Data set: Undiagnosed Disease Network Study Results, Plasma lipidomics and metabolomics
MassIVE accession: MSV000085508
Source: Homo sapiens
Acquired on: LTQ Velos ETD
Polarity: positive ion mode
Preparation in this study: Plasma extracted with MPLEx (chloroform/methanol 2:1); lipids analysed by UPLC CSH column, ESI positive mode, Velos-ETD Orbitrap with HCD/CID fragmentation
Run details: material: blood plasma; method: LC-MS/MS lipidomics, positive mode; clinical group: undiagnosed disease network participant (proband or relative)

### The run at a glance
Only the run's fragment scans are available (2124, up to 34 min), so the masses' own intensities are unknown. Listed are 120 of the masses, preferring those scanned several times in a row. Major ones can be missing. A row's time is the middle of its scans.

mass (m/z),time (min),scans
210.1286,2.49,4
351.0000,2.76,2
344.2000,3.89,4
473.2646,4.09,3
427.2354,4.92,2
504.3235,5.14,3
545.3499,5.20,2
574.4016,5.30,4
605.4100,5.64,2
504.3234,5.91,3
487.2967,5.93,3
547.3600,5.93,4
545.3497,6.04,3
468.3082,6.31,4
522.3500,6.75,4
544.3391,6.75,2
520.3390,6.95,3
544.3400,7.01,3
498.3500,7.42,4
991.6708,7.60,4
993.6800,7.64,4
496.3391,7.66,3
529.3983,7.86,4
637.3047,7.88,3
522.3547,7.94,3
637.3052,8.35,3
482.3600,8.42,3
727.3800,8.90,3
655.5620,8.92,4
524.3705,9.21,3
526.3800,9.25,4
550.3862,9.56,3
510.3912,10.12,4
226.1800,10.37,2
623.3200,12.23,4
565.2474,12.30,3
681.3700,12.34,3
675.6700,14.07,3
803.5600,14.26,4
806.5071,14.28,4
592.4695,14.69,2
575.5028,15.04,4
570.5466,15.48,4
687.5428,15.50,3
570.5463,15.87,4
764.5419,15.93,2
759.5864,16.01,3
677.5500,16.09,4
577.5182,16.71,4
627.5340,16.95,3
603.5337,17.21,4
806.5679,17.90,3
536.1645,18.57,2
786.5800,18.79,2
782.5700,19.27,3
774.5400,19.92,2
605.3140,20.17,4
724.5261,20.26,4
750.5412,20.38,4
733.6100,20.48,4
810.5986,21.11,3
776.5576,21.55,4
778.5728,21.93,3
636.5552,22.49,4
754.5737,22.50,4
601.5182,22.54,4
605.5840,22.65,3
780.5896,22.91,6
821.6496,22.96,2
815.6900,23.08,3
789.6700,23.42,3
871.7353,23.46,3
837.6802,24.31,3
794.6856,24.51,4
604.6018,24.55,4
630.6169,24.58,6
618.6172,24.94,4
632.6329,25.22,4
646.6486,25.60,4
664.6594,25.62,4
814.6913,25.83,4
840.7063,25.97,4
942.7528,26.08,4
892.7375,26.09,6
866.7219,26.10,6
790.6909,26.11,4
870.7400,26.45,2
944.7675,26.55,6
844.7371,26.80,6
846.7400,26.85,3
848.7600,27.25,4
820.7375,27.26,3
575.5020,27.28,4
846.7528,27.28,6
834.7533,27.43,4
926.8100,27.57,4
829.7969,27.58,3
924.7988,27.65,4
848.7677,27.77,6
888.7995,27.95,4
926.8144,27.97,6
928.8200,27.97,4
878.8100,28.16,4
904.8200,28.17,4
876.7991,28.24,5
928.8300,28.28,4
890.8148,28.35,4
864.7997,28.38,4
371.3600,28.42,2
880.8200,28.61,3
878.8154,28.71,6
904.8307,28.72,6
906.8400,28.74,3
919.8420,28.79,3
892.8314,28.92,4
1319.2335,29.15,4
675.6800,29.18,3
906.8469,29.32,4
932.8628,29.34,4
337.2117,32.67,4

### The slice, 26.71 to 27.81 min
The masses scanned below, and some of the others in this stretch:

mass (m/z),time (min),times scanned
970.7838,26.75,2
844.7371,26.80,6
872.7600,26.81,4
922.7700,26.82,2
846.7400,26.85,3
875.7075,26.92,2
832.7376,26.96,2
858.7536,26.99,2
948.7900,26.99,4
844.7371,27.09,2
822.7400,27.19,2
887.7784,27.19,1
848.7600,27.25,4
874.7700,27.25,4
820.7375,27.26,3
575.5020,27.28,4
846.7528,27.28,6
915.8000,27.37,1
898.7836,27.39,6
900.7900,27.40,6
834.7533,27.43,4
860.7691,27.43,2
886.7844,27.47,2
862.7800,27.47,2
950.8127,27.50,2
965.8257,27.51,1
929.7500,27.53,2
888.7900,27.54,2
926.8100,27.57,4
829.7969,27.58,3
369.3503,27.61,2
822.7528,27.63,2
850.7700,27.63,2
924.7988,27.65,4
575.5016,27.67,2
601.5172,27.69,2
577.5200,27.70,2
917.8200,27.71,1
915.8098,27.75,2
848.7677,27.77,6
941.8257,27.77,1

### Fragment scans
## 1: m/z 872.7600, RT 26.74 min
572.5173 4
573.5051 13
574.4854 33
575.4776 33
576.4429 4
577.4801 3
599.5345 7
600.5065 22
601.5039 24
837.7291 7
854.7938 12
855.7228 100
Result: Best ion formula, uncertain: C55H100NO6+. What was isolated is the M+2 isotope of that ion.

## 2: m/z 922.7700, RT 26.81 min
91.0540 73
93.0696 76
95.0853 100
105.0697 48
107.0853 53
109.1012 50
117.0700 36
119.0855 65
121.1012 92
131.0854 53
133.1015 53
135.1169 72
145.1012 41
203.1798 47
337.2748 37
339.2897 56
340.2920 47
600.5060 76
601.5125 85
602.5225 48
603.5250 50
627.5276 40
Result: By mass alone: 145.1012 C11H13+, 135.1169 C10H15+, 133.1015 C10H13+, 131.0854 C10H11+, 121.1012 C9H13+, 119.0855 C9H11+, 117.0700 C9H9+, 109.1012 C8H13+, 107.0853 C8H11+, 105.0697 C8H9+, 95.0853 C7H11+, 93.0696 C7H9+, 91.0540 C7H7+.

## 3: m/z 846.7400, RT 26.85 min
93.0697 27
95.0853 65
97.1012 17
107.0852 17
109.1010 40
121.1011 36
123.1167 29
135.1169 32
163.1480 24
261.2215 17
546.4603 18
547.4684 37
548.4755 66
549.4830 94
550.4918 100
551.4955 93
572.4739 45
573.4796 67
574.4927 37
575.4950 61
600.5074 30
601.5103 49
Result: Best ion formula, uncertain: C53H98NO6+. What was isolated is the M+2 isotope of that ion.

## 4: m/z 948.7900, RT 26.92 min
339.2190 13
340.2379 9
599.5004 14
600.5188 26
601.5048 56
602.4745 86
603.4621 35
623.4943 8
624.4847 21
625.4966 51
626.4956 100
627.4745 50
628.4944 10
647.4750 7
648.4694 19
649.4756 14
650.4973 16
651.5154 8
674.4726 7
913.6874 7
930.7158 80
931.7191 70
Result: Best ion formula, uncertain: C61H104NO6+. What was isolated is the M+2 isotope of that ion.

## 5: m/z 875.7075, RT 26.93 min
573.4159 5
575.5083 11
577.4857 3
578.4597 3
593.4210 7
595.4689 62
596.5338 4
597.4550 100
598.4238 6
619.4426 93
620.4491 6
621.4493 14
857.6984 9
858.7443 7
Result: Composition C55H96NaO6+; not identified further. This scan alone may not settle the call.

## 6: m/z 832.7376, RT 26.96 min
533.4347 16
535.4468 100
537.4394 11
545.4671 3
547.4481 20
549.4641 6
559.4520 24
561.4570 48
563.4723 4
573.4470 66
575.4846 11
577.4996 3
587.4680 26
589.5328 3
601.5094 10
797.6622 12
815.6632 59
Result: Best ion formula, uncertain: C52H98NO6+. Much of the strong signal is not assigned to this ion.

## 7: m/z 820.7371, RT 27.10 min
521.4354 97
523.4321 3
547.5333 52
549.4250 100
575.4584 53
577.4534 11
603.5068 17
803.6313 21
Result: Composition C51H98NO6+; not identified further. This scan alone may not settle the call. Much of the strong signal is not assigned to this ion.

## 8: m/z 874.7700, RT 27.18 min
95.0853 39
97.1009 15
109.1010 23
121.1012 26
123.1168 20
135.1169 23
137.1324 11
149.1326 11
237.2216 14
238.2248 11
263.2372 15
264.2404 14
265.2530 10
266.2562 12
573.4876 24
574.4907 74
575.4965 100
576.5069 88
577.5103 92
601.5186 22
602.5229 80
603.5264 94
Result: By mass alone: 149.1326 C11H17+, 137.1324 C10H17+, 135.1169 C10H15+, 123.1168 C9H15+, 121.1012 C9H13+, 109.1010 C8H13+, 97.1009 C7H13+, 95.0853 C7H11+.

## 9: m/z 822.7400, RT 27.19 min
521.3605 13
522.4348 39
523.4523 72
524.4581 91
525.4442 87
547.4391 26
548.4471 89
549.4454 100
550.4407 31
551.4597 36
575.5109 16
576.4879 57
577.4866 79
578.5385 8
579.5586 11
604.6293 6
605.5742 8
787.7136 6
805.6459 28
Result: Best ion formula, uncertain: C51H98NO6+. What was isolated is the M+2 isotope of that ion.

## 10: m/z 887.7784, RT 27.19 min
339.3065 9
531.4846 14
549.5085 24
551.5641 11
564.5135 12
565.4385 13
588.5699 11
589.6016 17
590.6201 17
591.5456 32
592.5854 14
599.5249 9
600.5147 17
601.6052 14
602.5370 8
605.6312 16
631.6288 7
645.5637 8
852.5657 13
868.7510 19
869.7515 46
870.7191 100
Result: Best ion formula, uncertain: C55H103N2O6+. Another ion of the same compound would help confirm this.

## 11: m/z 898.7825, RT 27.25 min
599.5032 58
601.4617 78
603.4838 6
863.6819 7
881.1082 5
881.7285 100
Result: Best ion formula, uncertain: C57H104NO6+. Much of the strong signal is not assigned to this ion.

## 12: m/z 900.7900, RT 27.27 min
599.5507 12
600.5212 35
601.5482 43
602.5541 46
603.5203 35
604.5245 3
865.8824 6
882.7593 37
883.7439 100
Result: Best ion formula, uncertain: C57H104NO6+. What was isolated is the M+2 isotope of that ion.

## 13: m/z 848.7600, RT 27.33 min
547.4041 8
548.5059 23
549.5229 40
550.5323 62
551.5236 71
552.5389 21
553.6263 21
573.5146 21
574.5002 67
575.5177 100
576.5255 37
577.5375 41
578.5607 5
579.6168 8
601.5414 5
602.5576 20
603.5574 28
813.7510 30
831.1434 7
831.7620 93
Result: Best ion formula, uncertain: C53H100NO6+. What was isolated is the M+2 isotope of that ion.

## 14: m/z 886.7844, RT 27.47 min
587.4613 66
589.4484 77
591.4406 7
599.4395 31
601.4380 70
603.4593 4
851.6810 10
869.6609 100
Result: Best ion formula, uncertain: C56H104NO6+. Much of the strong signal is not assigned to this ion.

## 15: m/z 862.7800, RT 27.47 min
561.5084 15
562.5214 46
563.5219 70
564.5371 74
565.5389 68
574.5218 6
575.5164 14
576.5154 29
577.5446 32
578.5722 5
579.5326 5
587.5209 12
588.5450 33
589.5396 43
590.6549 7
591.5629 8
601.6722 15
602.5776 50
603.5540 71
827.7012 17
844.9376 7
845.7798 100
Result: Best ion formula, uncertain: C54H102NO6+. What was isolated is the M+2 isotope of that ion.

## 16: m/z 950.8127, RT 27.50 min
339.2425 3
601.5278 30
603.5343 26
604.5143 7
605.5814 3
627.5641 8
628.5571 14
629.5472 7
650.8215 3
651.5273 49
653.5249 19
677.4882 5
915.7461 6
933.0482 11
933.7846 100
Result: Best ion formula, uncertain: C61H108NO6+.

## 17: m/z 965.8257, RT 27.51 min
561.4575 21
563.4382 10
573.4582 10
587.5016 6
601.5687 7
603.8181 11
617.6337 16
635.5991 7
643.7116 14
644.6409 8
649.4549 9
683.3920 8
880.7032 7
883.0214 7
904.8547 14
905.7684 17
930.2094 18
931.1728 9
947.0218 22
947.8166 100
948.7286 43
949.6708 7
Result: Best ion formula, uncertain: C61H109N2O6+. Another ion of the same compound would help confirm this.
Annotated peaks:
947.8166 C61H107N2O5+ (loss of H2O)
905.7684 C58H101N2O5+ (loss of C3H8O)
643.7116 C46H91+
635.5991 C41H79O4+
617.6337 C41H81N2O+

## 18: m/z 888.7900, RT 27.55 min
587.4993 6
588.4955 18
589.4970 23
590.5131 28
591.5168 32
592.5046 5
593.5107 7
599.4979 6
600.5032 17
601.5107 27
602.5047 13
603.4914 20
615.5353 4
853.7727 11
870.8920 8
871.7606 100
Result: Best ion formula, uncertain: C56H104NO6+. What was isolated is the M+2 isotope of that ion.

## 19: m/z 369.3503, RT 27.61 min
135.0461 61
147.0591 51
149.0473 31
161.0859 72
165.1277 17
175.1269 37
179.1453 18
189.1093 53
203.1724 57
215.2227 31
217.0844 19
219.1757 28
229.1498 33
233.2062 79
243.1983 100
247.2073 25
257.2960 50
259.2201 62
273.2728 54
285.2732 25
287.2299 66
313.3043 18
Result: Composition C27H45+; not identified further. This scan alone may not settle the call. Much of the strong signal is not assigned to this ion.

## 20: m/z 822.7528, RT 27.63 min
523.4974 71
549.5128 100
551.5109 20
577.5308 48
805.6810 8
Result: Best ion formula, uncertain: C51H100NO6+.

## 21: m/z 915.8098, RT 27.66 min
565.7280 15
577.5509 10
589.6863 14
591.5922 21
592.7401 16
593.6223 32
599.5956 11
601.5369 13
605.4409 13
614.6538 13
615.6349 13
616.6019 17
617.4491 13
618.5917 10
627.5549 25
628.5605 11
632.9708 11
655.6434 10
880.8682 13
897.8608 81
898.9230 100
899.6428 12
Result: Best ion formula, uncertain: C57H107N2O6+. Another ion of the same compound would help confirm this.

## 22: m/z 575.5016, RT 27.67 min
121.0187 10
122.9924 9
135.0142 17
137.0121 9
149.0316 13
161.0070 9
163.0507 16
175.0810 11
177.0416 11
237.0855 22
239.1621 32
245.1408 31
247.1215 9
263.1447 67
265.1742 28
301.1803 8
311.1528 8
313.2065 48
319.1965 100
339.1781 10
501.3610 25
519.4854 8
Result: Composition C37H67O4+; not identified further. This scan alone may not settle the call. Much of the strong signal is not assigned to this ion.

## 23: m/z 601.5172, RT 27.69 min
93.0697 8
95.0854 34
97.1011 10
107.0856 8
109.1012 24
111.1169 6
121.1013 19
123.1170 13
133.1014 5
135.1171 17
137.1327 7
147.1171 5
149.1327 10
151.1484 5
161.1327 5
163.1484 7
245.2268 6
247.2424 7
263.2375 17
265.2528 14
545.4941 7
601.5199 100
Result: C39H69O4+; most likely C39H70O5 as [M+H-H2O]+. No structure assigned.
Annotated peaks:
601.5199 precursor
545.4941 C36H65O3+ (loss of C3H4O)
265.2528 C18H33O+
263.2375 C18H31O+
247.2424 C18H31+
245.2268 C18H29+
163.1484 C12H19+
161.1327 C12H17+
151.1484 C11H19+
149.1327 C11H17+
147.1171 C11H15+
137.1327 C10H17+
135.1171 C10H15+
133.1014 C10H13+
123.1170 C9H15+
121.1013 C9H13+
111.1169 C8H15+
109.1012 C8H13+
107.0856 C8H11+
97.1011 C7H13+
95.0854 C7H11+
93.0697 C7H9+

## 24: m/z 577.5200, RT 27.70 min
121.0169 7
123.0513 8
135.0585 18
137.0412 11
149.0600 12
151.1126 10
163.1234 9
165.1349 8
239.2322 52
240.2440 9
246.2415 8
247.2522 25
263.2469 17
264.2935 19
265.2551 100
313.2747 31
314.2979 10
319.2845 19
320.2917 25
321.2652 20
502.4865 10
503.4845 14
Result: Composition C37H69O4+; not identified further. This scan alone may not settle the call.

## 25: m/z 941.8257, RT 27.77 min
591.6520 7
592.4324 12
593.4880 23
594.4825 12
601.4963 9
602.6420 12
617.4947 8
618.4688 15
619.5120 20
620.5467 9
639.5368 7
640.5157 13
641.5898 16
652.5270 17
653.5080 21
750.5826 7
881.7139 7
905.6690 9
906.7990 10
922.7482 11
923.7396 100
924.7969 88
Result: Composition C59H109N2O6+; not identified further. Another ion of the same compound would help confirm this.

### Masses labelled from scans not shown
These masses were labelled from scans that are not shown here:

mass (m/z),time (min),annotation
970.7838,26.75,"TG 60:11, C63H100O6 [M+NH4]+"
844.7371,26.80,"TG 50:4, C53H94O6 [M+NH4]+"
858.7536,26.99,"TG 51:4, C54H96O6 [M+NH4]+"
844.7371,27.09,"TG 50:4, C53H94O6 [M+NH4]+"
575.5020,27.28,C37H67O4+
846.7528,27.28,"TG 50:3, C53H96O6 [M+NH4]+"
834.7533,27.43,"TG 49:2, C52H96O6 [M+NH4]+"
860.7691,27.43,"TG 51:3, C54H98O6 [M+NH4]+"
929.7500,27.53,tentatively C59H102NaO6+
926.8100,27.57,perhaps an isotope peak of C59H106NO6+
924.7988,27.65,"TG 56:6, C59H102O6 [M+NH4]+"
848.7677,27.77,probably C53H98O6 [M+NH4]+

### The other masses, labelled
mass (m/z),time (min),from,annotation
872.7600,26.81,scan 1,perhaps an isotope peak of C55H100NO6+
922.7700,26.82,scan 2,no label
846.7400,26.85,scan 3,perhaps an isotope peak of C53H98NO6+
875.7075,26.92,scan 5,probably C55H96NaO6+
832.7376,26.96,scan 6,tentatively C52H98NO6+ (the spectrum may be mixed)
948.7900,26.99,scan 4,perhaps an isotope peak of C61H104NO6+
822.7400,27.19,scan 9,perhaps an isotope peak of C51H98NO6+
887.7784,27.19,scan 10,tentatively C55H103N2O6+
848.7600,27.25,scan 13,perhaps an isotope peak of C53H100NO6+
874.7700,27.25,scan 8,no label
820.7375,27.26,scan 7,probably C51H98NO6+ (the spectrum may be mixed)
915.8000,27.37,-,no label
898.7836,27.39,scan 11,tentatively C57H104NO6+ (the spectrum may be mixed)
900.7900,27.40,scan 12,perhaps an isotope peak of C57H104NO6+
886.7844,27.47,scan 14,tentatively C56H104NO6+ (the spectrum may be mixed)
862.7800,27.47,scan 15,perhaps an isotope peak of C54H102NO6+
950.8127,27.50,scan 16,tentatively C61H108NO6+
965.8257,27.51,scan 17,tentatively C61H109N2O6+
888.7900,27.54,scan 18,perhaps an isotope peak of C56H104NO6+
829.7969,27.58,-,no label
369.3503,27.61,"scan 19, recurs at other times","probably C27H45+ (the spectrum may be mixed) (perhaps background, or a peak's tail)"
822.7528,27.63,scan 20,tentatively C51H100NO6+
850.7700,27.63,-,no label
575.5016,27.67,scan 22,probably C37H67O4+ (the spectrum may be mixed)
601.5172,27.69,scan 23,probably C39H70O5 [M+H-H2O]+
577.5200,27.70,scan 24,probably C37H69O4+
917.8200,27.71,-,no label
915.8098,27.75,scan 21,tentatively C57H107N2O6+
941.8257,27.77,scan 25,probably C59H109N2O6+